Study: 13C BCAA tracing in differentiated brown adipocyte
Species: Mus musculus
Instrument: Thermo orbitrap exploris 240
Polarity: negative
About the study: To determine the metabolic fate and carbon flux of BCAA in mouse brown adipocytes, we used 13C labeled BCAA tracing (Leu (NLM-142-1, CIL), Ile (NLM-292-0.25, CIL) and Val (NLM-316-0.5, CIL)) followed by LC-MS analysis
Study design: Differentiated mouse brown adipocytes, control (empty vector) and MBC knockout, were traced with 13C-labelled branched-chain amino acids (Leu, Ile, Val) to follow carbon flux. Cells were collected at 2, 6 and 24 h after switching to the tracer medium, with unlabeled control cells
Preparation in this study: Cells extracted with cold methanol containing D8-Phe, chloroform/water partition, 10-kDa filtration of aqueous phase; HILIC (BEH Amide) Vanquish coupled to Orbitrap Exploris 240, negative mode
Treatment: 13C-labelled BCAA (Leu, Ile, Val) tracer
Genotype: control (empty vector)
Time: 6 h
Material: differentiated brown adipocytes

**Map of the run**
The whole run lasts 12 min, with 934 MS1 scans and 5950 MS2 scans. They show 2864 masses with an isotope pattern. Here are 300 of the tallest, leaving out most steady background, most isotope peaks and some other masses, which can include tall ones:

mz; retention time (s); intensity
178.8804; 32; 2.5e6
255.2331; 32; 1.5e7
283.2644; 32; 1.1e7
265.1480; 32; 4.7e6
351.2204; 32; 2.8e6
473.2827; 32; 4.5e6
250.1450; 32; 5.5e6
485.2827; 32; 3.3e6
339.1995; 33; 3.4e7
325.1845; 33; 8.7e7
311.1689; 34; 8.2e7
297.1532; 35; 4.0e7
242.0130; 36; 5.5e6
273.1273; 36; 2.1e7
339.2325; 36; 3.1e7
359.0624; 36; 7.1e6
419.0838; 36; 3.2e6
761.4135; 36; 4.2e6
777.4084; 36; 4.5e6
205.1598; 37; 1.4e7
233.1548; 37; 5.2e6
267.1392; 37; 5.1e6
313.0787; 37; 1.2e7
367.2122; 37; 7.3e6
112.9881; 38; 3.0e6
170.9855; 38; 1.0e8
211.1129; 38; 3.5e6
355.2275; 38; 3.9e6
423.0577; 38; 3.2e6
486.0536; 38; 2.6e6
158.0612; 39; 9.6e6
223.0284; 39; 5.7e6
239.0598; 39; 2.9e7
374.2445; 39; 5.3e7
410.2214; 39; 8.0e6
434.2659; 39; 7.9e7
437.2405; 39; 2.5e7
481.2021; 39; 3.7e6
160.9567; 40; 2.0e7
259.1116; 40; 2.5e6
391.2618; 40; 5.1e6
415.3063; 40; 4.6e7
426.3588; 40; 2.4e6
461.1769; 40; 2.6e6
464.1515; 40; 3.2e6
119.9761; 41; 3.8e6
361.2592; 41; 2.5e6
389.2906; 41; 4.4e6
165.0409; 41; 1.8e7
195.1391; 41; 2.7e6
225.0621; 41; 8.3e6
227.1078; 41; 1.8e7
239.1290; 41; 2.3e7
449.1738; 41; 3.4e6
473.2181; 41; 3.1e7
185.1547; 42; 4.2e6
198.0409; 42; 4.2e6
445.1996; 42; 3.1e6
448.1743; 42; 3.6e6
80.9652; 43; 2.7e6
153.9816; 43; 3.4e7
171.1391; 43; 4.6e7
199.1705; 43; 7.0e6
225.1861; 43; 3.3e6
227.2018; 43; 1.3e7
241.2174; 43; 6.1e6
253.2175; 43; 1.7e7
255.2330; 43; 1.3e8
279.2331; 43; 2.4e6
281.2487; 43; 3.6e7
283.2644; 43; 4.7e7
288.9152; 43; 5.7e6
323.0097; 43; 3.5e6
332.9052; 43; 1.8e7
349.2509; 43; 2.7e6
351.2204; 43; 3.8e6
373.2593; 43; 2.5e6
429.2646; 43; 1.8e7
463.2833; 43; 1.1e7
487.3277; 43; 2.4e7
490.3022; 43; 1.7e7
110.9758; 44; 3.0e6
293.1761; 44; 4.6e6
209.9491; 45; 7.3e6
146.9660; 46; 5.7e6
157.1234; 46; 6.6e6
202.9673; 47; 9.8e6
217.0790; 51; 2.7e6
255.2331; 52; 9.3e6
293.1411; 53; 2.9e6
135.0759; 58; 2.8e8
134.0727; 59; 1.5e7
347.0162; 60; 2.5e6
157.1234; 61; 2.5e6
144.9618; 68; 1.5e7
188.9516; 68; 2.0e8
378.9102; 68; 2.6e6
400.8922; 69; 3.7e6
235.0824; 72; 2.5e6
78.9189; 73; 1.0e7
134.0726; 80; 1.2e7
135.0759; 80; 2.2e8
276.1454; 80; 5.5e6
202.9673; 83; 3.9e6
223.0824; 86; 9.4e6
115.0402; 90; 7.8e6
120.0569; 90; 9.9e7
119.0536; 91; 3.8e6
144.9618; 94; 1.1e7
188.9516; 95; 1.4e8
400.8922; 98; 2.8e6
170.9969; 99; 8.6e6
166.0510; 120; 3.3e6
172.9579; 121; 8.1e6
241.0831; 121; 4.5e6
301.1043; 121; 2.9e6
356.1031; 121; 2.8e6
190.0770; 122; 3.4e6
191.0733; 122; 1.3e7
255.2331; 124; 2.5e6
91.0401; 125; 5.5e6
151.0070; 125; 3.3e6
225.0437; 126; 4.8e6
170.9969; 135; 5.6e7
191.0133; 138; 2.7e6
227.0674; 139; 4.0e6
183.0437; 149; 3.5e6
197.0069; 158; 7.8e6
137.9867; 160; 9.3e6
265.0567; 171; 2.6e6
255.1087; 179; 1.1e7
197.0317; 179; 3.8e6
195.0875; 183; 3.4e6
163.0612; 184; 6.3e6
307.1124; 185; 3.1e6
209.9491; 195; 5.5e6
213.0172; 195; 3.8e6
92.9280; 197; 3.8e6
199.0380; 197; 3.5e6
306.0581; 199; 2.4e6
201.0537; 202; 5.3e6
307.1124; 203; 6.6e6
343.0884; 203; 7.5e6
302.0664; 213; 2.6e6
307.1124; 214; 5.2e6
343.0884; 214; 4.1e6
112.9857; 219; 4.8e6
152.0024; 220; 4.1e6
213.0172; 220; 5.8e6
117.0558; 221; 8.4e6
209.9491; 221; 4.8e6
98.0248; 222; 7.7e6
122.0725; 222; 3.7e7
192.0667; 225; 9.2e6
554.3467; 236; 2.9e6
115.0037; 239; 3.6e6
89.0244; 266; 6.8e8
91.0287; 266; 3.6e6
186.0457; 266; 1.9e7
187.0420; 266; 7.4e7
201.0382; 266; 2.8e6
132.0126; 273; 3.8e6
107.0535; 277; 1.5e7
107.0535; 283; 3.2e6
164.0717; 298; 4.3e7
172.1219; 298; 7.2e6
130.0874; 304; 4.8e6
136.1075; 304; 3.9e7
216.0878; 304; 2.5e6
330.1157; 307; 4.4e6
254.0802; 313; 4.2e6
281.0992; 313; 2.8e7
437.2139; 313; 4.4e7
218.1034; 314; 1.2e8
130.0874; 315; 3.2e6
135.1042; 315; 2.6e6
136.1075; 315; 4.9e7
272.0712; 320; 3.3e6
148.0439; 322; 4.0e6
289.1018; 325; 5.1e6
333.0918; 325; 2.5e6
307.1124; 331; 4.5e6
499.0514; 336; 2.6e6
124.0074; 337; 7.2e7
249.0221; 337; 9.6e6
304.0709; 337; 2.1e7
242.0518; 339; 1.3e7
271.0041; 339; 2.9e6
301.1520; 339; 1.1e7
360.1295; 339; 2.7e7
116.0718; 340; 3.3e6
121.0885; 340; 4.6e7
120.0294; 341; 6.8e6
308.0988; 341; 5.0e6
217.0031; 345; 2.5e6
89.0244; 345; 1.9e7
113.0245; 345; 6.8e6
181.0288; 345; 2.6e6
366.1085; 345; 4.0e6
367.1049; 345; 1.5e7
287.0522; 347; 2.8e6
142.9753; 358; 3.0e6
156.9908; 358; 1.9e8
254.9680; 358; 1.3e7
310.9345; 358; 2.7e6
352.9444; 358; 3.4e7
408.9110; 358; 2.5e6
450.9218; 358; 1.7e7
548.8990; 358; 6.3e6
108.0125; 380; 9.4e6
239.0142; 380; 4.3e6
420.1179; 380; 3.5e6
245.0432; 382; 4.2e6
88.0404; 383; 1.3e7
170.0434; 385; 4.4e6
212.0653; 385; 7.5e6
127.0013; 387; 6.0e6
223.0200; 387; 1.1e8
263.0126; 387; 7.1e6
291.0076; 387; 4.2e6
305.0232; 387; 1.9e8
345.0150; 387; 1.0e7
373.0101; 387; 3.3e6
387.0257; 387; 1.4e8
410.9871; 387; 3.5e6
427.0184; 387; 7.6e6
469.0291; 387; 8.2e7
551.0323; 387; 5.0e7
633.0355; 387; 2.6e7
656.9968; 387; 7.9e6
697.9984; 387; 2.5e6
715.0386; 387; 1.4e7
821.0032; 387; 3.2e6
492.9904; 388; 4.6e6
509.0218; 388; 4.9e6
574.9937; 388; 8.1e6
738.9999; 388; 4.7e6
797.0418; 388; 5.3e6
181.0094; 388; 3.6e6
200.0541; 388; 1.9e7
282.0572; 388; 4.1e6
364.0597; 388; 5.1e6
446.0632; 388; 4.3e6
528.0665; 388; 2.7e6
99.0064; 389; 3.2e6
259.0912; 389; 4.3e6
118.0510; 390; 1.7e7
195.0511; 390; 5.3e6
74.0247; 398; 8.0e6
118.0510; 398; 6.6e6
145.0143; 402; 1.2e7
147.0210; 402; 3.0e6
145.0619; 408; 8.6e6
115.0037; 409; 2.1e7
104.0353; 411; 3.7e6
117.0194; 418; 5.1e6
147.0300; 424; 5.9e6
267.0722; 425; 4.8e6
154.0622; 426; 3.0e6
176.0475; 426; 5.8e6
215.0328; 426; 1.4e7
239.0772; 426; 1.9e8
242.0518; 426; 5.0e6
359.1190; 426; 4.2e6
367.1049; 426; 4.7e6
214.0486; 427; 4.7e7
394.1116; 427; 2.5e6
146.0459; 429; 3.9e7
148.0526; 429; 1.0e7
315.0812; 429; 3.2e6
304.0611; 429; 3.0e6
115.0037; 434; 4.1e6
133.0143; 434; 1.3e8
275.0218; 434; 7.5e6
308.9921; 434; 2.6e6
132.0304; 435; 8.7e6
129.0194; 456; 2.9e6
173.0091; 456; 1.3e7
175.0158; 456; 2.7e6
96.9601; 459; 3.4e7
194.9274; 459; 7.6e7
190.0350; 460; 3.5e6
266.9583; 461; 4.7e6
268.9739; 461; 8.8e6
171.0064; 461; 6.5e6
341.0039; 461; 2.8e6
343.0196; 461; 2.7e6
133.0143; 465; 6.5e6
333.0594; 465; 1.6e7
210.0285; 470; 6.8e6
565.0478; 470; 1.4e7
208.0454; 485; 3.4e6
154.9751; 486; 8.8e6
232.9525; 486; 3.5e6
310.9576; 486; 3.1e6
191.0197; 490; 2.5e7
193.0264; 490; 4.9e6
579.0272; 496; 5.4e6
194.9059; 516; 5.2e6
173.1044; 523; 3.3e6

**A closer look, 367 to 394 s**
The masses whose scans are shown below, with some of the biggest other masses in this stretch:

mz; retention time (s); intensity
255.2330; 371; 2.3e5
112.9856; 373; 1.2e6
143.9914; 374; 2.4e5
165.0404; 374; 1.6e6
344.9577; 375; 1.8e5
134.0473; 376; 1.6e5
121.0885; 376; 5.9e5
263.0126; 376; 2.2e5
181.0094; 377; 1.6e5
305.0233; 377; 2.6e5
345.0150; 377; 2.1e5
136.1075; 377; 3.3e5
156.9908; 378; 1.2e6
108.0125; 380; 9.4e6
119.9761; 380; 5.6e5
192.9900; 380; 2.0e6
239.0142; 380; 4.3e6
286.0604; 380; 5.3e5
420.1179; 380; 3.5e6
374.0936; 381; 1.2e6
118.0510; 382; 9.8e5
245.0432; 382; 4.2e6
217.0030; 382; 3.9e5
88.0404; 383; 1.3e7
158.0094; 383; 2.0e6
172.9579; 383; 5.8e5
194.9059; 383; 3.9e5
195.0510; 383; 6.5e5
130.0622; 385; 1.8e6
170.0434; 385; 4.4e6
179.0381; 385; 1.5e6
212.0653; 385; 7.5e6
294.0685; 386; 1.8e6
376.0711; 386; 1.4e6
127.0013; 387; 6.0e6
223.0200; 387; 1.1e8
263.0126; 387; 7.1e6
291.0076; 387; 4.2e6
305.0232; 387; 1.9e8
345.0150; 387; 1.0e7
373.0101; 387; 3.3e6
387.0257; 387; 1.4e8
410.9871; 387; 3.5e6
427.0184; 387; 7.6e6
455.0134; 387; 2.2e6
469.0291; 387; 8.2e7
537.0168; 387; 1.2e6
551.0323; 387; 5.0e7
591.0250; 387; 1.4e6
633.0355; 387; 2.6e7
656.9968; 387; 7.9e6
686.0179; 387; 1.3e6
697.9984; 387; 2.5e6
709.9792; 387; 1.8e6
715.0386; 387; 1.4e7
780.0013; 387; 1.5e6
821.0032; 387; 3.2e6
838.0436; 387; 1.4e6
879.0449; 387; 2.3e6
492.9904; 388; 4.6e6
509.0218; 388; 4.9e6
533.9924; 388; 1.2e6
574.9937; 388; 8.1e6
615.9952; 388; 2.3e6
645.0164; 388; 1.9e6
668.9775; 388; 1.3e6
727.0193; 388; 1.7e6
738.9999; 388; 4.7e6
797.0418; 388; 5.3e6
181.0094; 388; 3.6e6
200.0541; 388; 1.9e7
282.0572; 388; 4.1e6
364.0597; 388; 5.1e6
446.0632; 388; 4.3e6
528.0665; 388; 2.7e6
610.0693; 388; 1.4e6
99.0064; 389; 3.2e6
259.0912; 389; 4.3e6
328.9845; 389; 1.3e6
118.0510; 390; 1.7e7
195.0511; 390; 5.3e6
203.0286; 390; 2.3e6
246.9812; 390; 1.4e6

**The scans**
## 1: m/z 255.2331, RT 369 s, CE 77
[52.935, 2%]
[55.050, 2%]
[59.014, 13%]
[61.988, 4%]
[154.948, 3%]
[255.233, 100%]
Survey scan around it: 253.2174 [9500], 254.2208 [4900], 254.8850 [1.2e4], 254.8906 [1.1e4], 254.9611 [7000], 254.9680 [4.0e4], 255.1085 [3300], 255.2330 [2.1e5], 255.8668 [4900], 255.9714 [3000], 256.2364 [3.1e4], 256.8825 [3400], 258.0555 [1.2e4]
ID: Composition C16H31O2-; not identified further.

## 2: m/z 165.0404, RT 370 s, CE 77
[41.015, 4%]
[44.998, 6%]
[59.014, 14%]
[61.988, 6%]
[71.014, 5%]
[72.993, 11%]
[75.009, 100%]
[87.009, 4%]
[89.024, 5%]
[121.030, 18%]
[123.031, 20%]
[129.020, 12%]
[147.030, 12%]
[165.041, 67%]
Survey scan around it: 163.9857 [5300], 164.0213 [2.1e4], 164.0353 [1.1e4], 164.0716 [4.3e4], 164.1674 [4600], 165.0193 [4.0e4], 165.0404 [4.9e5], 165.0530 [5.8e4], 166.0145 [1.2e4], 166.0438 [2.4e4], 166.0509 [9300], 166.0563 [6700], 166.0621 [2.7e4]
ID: Fragment formulas: 147.030 C5H7O5-, 75.009 C2H3O3-, 59.014 C2H3O2-. Composition C5H9O6-; not identified further. Class: Organooxygen compounds.

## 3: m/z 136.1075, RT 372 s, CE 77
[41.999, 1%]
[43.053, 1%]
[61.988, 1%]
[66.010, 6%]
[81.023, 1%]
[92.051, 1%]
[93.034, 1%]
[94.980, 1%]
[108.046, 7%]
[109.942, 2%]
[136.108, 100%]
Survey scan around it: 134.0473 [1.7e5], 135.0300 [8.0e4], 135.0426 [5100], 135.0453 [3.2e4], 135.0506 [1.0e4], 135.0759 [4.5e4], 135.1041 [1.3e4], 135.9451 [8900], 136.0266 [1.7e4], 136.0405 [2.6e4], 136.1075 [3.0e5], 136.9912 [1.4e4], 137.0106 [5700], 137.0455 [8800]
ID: No confident match or formula.

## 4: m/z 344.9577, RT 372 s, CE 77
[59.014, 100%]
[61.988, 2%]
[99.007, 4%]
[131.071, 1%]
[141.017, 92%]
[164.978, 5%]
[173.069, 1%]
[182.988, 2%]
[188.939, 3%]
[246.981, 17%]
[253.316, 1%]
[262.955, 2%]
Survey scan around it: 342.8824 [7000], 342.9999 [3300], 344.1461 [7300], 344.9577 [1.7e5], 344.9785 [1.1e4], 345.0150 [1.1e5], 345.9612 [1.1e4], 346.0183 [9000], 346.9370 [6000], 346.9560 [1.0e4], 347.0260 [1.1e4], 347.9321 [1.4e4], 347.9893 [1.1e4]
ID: Precursor loses H3PO4 to 246.981. Low-mass fragments fit 59.014 C2H3O2-.

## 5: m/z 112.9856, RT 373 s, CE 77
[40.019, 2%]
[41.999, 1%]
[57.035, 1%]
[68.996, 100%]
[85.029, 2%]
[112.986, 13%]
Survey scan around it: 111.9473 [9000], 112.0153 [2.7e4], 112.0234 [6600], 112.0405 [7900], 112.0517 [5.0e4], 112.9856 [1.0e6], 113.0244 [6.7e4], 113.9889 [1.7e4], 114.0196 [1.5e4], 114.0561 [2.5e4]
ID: Precursor loses CO2 to 68.996. Likely Trifluoroacetic acid, O=C(O)C(F)(F)F (C2HF3O2, [M-H]-). Class: Carboxylic acids and derivatives.
Possible structures for C2HF3O2 [M-H]- (probability): Trifluoroacetic acid, O=C(O)C(F)(F)F 82%; none of these 18%

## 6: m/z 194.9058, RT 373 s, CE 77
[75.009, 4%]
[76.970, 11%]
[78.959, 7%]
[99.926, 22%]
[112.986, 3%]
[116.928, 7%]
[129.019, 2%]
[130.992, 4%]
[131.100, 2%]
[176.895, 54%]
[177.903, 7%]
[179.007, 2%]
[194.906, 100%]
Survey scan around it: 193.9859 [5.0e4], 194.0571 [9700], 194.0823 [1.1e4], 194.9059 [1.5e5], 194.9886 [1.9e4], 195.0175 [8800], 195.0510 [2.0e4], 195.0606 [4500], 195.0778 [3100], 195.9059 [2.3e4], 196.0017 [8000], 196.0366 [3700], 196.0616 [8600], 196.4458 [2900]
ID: Likely inorganic or metal-containing ion.

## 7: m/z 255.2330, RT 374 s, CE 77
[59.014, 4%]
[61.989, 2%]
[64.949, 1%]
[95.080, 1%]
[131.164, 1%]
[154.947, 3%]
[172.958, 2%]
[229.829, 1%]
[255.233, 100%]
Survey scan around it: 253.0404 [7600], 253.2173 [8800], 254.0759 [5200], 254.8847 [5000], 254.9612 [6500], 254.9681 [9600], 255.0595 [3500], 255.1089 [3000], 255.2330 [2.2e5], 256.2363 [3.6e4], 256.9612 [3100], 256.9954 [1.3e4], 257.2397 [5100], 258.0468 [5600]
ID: Composition C16H31O2-; not identified further.

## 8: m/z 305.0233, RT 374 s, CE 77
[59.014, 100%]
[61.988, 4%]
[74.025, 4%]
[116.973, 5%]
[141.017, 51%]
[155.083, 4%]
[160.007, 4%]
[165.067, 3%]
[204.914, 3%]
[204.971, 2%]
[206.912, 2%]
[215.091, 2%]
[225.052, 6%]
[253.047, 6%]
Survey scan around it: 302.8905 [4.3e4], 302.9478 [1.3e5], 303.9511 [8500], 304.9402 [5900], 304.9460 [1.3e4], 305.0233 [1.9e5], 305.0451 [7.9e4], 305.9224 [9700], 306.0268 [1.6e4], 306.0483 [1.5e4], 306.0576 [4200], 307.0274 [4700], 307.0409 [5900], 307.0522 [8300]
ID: Likely salt cluster ion: C8H12O8Na3-. This scan alone may not settle the call.

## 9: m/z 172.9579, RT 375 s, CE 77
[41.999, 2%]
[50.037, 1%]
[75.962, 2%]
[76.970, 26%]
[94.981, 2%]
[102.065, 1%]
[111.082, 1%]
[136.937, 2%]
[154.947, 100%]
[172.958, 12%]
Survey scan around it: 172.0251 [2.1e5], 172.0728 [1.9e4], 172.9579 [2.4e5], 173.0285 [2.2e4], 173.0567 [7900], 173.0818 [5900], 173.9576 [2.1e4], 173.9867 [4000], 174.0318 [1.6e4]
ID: Likely inorganic or metal-containing ion.

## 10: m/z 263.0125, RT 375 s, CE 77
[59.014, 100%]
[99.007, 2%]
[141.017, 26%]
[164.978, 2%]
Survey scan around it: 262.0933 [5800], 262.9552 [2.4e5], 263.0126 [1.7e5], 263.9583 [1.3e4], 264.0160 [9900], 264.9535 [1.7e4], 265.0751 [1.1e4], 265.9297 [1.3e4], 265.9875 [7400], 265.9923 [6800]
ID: Likely salt cluster ion: C6H10O7Na3-. The spectrum may be mixed.

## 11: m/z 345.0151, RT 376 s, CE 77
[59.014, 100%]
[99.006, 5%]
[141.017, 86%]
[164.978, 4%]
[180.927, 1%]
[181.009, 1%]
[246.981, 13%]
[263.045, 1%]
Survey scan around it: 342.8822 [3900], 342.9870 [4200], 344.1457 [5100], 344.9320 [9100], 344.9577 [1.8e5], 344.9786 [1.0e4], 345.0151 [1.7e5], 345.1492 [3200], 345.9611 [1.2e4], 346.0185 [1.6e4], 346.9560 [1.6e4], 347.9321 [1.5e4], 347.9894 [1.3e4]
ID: Likely salt cluster ion: C8H13O9Na4-. The spectrum may be mixed.

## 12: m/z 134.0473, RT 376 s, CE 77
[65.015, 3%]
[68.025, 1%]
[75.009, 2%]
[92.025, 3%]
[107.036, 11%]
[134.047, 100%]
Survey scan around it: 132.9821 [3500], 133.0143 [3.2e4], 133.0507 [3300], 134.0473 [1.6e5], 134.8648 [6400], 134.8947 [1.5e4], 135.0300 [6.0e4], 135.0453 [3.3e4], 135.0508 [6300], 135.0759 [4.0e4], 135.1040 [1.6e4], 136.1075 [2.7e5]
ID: Fragment formulas: 107.036 C4H3N4-, 92.025 C4H2N3-, 65.015 C3HN2-. Composition C5H4N5-; not identified further.

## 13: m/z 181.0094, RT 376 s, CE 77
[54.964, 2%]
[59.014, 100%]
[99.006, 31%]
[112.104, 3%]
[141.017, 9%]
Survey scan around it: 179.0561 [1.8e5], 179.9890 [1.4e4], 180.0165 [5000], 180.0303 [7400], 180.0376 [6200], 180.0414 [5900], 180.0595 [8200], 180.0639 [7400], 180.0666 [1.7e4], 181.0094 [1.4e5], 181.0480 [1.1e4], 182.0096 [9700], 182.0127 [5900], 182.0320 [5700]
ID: Likely salt cluster ion: C4H7O5Na2-.

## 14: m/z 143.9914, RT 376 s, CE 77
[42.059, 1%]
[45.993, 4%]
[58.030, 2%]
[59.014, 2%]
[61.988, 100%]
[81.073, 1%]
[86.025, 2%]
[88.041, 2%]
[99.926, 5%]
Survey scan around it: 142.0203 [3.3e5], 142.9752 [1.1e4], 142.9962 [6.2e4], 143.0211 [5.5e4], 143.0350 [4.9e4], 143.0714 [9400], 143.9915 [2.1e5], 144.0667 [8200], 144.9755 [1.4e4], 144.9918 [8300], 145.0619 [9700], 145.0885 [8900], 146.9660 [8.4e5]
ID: Likely salt cluster ion: C2H3NO5Na-. This scan alone may not settle the call.

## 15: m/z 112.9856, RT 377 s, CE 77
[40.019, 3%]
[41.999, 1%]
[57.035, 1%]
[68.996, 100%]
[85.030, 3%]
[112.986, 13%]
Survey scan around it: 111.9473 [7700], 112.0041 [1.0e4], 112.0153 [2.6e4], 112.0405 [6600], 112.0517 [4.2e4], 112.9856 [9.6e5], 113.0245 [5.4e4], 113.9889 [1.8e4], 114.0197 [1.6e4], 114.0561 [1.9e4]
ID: Precursor loses CO2 to 68.996. Likely Trifluoroacetic acid, O=C(O)C(F)(F)F (C2HF3O2, [M-H]-). Class: Carboxylic acids and derivatives.
Possible structures for C2HF3O2 [M-H]- (probability): Trifluoroacetic acid, O=C(O)C(F)(F)F 82%; none of these 18%

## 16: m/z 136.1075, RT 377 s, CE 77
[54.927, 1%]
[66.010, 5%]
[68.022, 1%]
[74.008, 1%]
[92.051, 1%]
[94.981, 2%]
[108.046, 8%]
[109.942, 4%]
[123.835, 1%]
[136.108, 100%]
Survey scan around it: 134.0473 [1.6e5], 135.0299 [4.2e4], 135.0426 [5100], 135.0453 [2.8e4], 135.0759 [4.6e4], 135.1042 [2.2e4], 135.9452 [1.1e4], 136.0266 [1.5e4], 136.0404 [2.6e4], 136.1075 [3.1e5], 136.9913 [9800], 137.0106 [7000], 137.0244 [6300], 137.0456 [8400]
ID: Not annotated.

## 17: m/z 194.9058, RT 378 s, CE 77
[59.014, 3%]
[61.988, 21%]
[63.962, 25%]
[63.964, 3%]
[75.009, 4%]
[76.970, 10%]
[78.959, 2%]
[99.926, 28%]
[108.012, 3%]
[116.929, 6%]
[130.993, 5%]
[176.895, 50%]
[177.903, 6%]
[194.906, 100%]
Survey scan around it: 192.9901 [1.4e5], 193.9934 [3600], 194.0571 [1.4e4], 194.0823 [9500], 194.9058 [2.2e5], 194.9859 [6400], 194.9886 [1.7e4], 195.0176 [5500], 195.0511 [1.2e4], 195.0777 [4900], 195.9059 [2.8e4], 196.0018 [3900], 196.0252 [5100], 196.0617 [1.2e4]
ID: Likely inorganic or metal-containing ion.

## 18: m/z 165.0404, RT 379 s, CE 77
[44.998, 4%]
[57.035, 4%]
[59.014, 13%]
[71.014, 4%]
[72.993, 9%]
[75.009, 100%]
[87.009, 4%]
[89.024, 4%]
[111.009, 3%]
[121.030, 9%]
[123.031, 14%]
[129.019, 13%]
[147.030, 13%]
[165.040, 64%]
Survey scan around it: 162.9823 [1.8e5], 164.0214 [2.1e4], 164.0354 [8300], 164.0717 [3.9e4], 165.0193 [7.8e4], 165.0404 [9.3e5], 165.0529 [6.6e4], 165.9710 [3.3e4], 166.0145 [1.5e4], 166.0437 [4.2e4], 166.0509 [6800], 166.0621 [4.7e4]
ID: Composition C5H9O6-; not identified further. Class: Organooxygen compounds.

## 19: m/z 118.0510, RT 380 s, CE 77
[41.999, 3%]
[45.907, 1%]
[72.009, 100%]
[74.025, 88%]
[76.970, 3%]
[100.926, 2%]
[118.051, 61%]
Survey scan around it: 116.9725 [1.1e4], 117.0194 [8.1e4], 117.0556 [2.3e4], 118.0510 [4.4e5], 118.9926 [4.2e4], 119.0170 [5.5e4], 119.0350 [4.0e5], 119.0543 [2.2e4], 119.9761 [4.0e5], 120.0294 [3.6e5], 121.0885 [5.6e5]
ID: Precursor loses C2H6O to 72.009. Likely threonine, CC(O)C(N)C(=O)O (C4H9NO3, [M-H]-).
Possible structures for C4H9NO3 [M-H]- (probability): threonine, CC(O)C(N)C(=O)O 85%; 2,3-dihydroxybutanamide, CC(O)C(O)C(N)=O 6%; none of these 9%

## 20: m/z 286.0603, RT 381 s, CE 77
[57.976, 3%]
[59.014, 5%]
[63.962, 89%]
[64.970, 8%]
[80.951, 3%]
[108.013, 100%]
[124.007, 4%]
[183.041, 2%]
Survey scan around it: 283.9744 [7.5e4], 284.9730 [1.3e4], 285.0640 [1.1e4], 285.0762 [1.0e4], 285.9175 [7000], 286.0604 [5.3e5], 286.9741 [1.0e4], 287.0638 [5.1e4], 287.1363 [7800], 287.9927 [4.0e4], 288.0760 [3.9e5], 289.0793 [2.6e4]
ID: Ranked ion formulas (unconfirmed): C8H16NO8S- 0.81. Assuming C8H16NO8S-: fragment formulas: 108.013 C2H6NO2S-, 64.970 HO2S-, 59.014 C2H3O2-.

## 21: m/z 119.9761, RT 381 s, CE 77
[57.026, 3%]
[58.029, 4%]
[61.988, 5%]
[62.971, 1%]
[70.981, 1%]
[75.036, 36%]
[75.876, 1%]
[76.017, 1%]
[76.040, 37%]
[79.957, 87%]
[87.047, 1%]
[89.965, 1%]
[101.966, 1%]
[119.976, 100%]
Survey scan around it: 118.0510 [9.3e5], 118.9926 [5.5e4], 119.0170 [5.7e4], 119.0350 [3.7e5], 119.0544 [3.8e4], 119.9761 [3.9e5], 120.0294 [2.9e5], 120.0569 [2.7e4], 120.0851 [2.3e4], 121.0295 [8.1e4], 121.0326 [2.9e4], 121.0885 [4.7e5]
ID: Composition C2H2NO3S-; not identified further. Class: Organic sulfonic acids and derivatives.

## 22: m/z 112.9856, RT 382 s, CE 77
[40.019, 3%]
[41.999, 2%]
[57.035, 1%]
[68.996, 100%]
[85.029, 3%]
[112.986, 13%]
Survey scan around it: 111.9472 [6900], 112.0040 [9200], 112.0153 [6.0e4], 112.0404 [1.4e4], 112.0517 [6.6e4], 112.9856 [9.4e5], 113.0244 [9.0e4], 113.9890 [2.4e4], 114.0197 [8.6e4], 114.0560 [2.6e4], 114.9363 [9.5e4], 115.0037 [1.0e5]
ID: Precursor loses CO2 to 68.996. Likely Trifluoroacetic acid, O=C(O)C(F)(F)F (C2HF3O2, [M-H]-). Class: Carboxylic acids and derivatives.
Possible structures for C2HF3O2 [M-H]- (probability): Trifluoroacetic acid, O=C(O)C(F)(F)F 82%; none of these 18%

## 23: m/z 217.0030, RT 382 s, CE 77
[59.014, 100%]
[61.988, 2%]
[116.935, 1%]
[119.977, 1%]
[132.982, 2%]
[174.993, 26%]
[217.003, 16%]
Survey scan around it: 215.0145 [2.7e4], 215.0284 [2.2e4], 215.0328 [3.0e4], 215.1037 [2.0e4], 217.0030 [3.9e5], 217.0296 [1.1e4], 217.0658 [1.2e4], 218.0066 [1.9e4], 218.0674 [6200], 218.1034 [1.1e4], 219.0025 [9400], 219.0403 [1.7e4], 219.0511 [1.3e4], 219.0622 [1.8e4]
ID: Precursor loses C2H2O to 174.993. Low-mass fragments fit 59.014 C2H3O2-. Ranked ion formulas (unconfirmed): C4H11O6P2- 0.14.

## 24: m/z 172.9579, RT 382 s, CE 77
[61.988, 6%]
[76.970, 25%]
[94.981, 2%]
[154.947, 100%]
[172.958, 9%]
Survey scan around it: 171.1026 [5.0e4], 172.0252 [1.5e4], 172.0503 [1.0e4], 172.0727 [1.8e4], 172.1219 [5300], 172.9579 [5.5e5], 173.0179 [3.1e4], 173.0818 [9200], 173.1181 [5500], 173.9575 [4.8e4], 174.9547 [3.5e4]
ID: Likely inorganic or metal-containing ion.

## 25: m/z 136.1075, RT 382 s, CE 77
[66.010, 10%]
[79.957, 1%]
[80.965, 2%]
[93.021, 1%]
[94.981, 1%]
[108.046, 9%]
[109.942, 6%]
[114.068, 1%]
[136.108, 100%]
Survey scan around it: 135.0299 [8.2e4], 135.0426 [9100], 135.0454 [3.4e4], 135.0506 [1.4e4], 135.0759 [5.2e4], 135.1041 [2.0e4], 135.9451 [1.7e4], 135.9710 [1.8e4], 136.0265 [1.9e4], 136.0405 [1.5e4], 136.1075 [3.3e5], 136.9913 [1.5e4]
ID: No confident match or formula.

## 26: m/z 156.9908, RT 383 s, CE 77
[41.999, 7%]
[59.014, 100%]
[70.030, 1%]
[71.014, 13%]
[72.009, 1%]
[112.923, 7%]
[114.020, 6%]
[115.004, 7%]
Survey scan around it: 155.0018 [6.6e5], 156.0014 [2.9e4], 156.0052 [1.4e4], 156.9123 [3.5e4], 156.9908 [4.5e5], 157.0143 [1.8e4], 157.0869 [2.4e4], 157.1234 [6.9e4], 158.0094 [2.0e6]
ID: Precursor loses H3PO4 to 59.014. Low-mass fragments fit 59.014 C2H3O2-.

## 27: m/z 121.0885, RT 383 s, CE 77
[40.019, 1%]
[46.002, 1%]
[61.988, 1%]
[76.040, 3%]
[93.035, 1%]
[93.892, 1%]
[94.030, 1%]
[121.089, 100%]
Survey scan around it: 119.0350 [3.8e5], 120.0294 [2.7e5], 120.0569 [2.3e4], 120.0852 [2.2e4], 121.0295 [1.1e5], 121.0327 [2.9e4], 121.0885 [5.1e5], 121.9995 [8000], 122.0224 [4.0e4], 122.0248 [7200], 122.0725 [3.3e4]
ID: No annotation.

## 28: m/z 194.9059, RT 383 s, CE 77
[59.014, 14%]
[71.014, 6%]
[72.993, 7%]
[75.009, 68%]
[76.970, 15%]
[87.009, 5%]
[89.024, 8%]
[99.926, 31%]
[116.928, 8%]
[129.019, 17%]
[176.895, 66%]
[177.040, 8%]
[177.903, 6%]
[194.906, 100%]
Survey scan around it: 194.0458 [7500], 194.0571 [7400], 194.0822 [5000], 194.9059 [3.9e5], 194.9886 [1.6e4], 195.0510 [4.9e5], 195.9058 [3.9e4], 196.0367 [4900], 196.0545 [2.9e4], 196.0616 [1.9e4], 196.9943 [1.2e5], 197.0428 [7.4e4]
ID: Likely inorganic or metal-containing ion. This scan alone may not settle the call. The spectrum may be mixed.

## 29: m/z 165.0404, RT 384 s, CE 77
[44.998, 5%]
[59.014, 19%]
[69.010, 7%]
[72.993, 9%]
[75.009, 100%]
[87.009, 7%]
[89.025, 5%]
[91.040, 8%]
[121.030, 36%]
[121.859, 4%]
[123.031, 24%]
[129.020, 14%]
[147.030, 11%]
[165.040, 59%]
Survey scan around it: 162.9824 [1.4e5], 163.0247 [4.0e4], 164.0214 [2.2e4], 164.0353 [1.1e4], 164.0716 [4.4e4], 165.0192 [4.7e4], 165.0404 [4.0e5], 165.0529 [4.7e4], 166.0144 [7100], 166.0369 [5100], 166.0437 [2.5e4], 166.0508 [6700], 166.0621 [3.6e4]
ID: Fragment formulas: 75.009 C2H3O3-, 59.014 C2H3O2-. Composition C5H9O6-; not identified further. Class: Organooxygen compounds.

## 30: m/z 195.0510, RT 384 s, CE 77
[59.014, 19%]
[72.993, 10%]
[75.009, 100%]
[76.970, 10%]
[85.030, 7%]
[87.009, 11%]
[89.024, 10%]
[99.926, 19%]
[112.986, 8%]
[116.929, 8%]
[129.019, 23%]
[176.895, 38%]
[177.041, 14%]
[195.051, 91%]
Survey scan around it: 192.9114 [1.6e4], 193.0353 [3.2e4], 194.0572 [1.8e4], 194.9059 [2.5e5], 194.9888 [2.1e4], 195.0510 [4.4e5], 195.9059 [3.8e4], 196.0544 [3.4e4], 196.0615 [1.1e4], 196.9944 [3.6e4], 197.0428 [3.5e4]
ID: Precursor loses H2O to 177.041. Fragment formulas: 177.041 C6H9O6-, 129.019 C5H5O4-, 87.009 C3H3O3-, 75.009 C2H3O3-, 72.993 C2HO3-, 59.014 C2H3O2-. Likely Gluconic acid, O=C(O)C(O)C(O)C(O)C(O)CO or a close isomer (C6H12O7, [M-H]-). Class: Organooxygen compounds.

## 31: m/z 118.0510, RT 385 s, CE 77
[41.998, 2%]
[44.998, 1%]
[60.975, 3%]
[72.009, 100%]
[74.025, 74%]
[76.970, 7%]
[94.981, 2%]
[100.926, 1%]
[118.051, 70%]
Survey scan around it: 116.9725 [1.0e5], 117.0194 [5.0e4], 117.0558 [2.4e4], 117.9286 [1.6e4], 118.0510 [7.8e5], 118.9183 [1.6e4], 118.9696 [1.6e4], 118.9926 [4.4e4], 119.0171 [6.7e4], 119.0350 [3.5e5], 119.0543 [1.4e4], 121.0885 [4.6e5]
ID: Precursor loses C2H6O to 72.009. Peaks explained: 74.025 C2H4NO2-, 72.009 C2H2NO2-. Tentatively threonine, CC(O)C(N)C(=O)O (C4H9NO3, [M-H]-).
Possible structures for C4H9NO3 [M-H]- (probability): threonine, CC(O)C(N)C(=O)O 60%; 2,3-dihydroxybutanamide, CC(O)C(O)C(N)=O 16%; none of these 24%

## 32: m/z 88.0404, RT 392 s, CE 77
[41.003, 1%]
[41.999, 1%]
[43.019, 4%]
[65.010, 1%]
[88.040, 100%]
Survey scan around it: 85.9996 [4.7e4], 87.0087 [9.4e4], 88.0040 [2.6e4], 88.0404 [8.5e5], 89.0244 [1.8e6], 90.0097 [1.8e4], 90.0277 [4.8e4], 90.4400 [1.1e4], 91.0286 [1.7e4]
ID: Composition C3H6NO2-; not identified further.

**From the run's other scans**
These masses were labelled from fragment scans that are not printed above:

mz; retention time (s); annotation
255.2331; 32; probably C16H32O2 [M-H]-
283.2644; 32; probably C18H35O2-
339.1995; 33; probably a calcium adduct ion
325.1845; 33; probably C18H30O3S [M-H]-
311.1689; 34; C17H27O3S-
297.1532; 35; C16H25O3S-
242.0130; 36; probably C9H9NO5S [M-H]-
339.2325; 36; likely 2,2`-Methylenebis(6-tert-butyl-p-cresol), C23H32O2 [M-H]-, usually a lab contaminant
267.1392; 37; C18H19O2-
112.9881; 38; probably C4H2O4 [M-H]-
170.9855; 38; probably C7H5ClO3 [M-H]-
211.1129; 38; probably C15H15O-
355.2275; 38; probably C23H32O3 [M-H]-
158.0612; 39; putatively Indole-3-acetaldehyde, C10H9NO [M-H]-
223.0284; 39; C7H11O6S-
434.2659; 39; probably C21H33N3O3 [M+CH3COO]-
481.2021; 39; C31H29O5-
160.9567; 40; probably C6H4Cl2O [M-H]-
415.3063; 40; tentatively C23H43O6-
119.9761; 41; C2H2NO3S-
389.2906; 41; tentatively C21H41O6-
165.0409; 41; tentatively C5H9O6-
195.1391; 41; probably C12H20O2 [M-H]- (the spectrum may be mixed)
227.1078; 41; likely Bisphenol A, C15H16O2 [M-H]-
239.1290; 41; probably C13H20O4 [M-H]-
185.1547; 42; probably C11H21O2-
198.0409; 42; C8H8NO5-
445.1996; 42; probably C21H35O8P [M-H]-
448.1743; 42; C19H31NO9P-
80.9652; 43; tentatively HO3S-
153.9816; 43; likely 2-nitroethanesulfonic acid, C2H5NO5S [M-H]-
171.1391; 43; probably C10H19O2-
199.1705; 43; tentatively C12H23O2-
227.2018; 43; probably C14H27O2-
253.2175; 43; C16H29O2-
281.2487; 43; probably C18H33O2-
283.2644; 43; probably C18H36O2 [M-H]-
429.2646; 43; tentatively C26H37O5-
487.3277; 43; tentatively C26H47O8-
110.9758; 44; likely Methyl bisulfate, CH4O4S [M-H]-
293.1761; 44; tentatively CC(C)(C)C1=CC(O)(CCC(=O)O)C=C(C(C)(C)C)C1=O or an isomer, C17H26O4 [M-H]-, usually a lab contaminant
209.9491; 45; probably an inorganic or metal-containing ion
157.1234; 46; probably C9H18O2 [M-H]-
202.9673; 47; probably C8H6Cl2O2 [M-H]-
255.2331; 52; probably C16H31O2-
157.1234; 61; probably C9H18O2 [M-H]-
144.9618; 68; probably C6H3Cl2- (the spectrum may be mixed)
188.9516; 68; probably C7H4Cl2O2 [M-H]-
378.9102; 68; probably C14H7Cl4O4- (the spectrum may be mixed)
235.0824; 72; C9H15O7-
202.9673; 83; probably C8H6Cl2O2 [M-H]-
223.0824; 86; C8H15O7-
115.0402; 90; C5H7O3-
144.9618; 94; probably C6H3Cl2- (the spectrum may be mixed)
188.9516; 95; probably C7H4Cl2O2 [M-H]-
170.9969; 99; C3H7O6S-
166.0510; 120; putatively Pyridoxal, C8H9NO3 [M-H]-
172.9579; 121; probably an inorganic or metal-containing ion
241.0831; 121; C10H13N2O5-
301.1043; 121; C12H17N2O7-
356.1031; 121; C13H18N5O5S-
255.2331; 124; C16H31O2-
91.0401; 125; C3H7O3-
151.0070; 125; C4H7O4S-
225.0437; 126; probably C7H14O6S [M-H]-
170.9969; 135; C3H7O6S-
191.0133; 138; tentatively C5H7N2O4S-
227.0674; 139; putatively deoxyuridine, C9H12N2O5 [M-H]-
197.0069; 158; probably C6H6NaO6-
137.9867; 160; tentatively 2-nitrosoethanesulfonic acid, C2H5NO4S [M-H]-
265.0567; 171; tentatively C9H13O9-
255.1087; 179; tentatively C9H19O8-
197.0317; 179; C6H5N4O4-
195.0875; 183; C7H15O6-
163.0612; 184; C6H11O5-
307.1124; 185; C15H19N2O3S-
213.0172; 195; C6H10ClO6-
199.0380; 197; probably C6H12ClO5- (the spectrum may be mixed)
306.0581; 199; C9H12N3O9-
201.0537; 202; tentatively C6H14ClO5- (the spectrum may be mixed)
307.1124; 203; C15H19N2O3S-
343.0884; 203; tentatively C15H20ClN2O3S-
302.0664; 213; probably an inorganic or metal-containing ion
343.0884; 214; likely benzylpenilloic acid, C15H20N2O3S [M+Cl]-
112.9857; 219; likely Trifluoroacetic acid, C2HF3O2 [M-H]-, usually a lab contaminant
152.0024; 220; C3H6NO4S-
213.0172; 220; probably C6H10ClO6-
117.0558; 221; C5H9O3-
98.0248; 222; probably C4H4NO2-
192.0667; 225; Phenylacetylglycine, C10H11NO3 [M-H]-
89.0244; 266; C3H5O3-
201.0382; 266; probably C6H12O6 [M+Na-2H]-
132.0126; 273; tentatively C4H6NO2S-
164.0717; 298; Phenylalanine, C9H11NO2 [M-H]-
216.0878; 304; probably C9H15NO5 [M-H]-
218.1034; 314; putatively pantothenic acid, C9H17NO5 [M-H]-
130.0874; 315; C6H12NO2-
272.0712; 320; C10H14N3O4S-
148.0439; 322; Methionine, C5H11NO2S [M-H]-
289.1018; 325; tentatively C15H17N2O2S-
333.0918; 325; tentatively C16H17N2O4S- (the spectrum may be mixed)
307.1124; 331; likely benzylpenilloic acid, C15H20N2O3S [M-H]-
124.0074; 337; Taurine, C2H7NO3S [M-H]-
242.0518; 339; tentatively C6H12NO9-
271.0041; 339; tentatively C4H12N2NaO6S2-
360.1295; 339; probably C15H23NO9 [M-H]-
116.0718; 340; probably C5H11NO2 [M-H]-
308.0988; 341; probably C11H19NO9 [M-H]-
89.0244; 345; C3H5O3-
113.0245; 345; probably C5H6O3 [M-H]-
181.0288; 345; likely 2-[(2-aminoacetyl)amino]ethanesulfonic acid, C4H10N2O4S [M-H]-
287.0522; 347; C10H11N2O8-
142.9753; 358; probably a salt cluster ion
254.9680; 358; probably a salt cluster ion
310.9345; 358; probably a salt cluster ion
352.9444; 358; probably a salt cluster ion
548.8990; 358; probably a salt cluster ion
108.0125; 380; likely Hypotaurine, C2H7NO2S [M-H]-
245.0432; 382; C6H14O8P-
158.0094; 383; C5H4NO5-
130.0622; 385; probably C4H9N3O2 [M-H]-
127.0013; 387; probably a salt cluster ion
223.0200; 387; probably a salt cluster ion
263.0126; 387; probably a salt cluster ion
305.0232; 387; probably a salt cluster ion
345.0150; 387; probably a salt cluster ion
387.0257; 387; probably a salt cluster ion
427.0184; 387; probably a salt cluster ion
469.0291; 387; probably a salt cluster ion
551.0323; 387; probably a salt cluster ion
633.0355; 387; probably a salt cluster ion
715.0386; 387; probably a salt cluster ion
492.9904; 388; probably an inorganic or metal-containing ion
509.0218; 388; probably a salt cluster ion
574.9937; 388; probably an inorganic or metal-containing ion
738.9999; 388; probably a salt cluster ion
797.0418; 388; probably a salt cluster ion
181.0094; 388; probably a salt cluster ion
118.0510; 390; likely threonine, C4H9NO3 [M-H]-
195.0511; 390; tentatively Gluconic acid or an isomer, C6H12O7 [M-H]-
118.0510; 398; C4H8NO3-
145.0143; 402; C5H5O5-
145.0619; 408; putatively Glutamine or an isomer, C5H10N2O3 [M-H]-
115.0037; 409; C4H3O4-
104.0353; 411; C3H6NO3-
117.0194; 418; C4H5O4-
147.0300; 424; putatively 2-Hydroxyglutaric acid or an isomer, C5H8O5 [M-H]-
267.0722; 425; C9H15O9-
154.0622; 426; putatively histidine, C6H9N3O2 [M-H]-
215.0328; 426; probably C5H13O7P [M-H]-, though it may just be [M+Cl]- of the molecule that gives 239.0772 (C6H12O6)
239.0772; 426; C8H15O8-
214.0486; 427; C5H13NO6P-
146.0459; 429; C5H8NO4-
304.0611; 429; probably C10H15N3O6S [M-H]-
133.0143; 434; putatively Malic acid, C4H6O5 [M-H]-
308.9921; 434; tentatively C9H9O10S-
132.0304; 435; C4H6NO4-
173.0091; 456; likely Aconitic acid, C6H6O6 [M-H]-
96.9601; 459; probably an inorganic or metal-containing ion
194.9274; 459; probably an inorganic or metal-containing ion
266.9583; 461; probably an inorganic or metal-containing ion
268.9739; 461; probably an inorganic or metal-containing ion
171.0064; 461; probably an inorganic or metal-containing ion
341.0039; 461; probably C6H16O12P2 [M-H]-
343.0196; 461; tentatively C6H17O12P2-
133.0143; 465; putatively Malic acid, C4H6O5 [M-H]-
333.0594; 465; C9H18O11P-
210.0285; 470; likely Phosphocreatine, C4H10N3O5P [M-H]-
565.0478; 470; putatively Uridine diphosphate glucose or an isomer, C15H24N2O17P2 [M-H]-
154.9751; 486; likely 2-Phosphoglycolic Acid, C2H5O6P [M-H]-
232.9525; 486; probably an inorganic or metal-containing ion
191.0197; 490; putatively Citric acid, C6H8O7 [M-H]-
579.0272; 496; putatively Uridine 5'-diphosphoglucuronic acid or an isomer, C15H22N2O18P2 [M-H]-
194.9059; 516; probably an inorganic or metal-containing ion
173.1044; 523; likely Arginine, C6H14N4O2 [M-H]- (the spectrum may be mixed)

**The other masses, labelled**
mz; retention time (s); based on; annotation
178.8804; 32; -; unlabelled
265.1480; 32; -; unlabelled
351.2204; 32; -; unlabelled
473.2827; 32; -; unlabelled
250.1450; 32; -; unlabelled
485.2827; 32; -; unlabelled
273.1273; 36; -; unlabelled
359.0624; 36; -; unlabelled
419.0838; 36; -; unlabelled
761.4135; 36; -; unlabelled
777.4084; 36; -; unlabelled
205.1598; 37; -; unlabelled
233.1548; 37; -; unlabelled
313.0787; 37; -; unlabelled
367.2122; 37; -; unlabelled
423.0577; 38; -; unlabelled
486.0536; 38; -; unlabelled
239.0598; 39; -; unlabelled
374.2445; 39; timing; probably [M-H]- of the molecule that gives 434.2659 (C21H33N3O3)
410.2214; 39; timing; probably [M+Cl]- of the molecule that gives 434.2659 (C21H33N3O3)
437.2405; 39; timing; probably [M+NO3]- of the molecule that gives 434.2659 (C21H33N3O3)
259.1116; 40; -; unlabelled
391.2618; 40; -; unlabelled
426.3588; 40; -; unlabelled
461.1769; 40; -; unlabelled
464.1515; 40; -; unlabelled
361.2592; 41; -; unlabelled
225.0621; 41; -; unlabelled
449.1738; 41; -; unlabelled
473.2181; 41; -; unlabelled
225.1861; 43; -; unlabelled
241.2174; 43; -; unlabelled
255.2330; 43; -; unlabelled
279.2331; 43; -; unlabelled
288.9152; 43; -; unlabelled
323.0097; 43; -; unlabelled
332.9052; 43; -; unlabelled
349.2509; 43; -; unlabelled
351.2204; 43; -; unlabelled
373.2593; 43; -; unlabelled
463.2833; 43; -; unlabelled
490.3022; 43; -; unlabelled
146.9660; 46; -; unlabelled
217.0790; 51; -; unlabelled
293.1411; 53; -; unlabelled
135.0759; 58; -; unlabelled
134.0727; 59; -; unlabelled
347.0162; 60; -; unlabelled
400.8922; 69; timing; probably [2M+Na-2H]- of the molecule that gives 188.9516 (C7H4Cl2O2)
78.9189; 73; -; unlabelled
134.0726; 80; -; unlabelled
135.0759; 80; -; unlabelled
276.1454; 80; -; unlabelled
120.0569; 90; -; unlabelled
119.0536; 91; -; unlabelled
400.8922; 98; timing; probably [2M+Na-2H]- of the molecule that gives 188.9516 (C7H4Cl2O2)
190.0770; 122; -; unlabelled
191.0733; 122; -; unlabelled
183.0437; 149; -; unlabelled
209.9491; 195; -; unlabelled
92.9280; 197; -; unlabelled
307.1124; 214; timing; probably [M-H]- of the molecule that gives 343.0884 (likely benzylpenilloic acid)
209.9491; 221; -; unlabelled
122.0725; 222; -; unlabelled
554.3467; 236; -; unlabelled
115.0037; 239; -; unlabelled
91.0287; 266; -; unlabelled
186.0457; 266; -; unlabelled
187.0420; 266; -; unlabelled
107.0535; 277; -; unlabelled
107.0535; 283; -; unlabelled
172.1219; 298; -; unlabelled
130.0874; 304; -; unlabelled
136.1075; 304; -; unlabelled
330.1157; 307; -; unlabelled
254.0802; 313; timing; probably [M+Cl]- of the molecule that gives 218.1034 (putatively pantothenic acid)
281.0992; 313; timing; probably [M+NO3]- of the molecule that gives 218.1034 (putatively pantothenic acid)
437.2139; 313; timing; probably [2M-H]- of the molecule that gives 218.1034 (putatively pantothenic acid)
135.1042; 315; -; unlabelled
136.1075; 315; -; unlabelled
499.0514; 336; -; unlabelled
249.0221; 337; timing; probably [2M-H]- of the molecule that gives 124.0074 (Taurine)
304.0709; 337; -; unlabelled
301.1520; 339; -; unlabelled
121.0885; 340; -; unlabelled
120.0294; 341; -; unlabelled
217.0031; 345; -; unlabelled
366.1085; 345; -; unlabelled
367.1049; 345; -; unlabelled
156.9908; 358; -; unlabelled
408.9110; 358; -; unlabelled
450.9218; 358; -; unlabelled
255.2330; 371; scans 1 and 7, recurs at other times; C16H31O2- (perhaps background, or a peak's tail)
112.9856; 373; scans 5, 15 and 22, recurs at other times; likely Trifluoroacetic acid, C2HF3O2 [M-H]-, usually a lab contaminant (perhaps background, or a peak's tail)
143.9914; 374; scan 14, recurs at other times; probably a salt cluster ion (perhaps background, or a peak's tail)
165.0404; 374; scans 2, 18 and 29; C5H9O6-
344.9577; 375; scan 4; unlabelled
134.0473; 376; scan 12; C5H4N5-
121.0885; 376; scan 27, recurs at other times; unlabelled (perhaps background, or a peak's tail)
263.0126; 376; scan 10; probably a salt cluster ion
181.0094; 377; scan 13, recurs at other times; probably a salt cluster ion (perhaps background, or a peak's tail)
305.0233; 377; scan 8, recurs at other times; probably a salt cluster ion (perhaps background, or a peak's tail)
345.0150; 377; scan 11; probably a salt cluster ion
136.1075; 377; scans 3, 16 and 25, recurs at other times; unlabelled (perhaps background, or a peak's tail)
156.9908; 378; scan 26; unlabelled
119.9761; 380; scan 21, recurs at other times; C2H2NO3S- (perhaps background, or a peak's tail)
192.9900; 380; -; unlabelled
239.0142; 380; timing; probably [2M+Na-2H]- of the molecule that gives 108.0125 (likely Hypotaurine)
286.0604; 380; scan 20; unlabelled
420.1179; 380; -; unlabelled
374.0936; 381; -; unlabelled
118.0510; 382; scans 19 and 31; likely threonine, C4H9NO3 [M-H]-
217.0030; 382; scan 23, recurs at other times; unlabelled (perhaps background, or a peak's tail)
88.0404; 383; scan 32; C3H6NO2-
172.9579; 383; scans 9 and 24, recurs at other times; probably an inorganic or metal-containing ion (perhaps background, or a peak's tail)
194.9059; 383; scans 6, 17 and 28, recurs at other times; probably an inorganic or metal-containing ion (perhaps background, or a peak's tail)
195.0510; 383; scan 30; likely Gluconic acid or an isomer, C6H12O7 [M-H]-
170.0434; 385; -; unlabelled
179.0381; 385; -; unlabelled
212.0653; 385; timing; probably [M-H+CH3COONa]- of the molecule that gives 130.0622 (C4H9N3O2)
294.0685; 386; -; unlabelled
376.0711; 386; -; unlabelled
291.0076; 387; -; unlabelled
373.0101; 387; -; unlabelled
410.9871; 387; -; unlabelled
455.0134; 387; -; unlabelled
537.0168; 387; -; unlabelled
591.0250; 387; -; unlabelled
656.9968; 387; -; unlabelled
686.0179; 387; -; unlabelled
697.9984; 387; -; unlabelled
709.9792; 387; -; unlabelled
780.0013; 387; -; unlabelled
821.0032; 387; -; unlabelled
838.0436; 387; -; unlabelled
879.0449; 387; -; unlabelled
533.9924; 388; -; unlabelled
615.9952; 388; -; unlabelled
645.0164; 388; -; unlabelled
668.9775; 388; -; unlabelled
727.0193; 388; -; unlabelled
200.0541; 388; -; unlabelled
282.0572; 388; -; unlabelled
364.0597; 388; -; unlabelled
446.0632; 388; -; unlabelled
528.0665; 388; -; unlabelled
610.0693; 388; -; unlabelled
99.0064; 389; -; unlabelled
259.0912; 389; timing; probably [2M+Na-2H]- of the molecule that gives 118.0510 (likely threonine)
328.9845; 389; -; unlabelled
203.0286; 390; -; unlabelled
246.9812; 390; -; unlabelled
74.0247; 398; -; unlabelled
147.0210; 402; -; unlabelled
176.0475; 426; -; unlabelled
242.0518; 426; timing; probably [M+NO3]- of the molecule that gives 239.0772 (C6H12O6)
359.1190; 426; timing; probably [2M-H]- of the molecule that gives 239.0772 (C6H12O6)
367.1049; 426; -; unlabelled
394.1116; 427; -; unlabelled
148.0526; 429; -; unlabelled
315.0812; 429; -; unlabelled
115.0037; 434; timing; probably [M-H-H2O]- of the molecule that gives 133.0143 (putatively Malic acid)
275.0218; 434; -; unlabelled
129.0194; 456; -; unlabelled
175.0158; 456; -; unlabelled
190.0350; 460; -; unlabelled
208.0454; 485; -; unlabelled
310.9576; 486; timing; probably [2M-H]- of the molecule that gives 154.9751 (likely 2-Phosphoglycolic Acid)
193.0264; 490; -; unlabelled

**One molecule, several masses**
- At 39 s, 4 masses probably come from one molecule, C21H33N3O3: 434.2659 [M+CH3COO]-, 374.2445 [M-H]-, 410.2214 [M+Cl]- and 437.2405 [M+NO3]-.
- At 68 s, 2 masses probably come from one molecule, C7H4Cl2O2: 188.9516 [M-H]- and 400.8922 [2M+Na-2H]-.
- At 95 s, 2 masses probably come from one molecule, C7H4Cl2O2: 188.9516 [M-H]- and 400.8922 [2M+Na-2H]-.
- At 214 s, 2 masses probably come from one molecule, likely benzylpenilloic acid (C15H20N2O3S): 343.0884 [M+Cl]- and 307.1124 [M-H]-.
- At 314 s, 4 masses probably come from one molecule, putatively pantothenic acid (C9H17NO5): 218.1034 [M-H]-, 254.0802 [M+Cl]-, 281.0992 [M+NO3]- and 437.2139 [2M-H]-.
- At 337 s, 2 masses probably come from one molecule, Taurine (C2H7NO3S): 124.0074 [M-H]- and 249.0221 [2M-H]-.
- At 380 s, 2 masses probably come from one molecule, likely Hypotaurine (C2H7NO2S): 108.0125 [M-H]- and 239.0142 [2M+Na-2H]-.
- At 385 s, 2 masses probably come from one molecule, C4H9N3O2: 130.0622 [M-H]- and 212.0653 [M-H+CH3COONa]-.
- At 390 s, 2 masses probably come from one molecule, likely threonine (C4H9NO3): 118.0510 [M-H]- and 259.0912 [2M+Na-2H]-.
- At 426 s, 3 masses probably come from one molecule, C6H12O6: 239.0772 [M+CH3COO]-, 242.0518 [M+NO3]- and 359.1190 [2M-H]-.
- At 434 s, 2 masses probably come from one molecule, putatively Malic acid (C4H6O5): 133.0143 [M-H]- and 115.0037 [M-H-H2O]-.
- At 486 s, 2 masses probably come from one molecule, likely 2-Phosphoglycolic Acid (C2H5O6P): 154.9751 [M-H]- and 310.9576 [2M-H]-.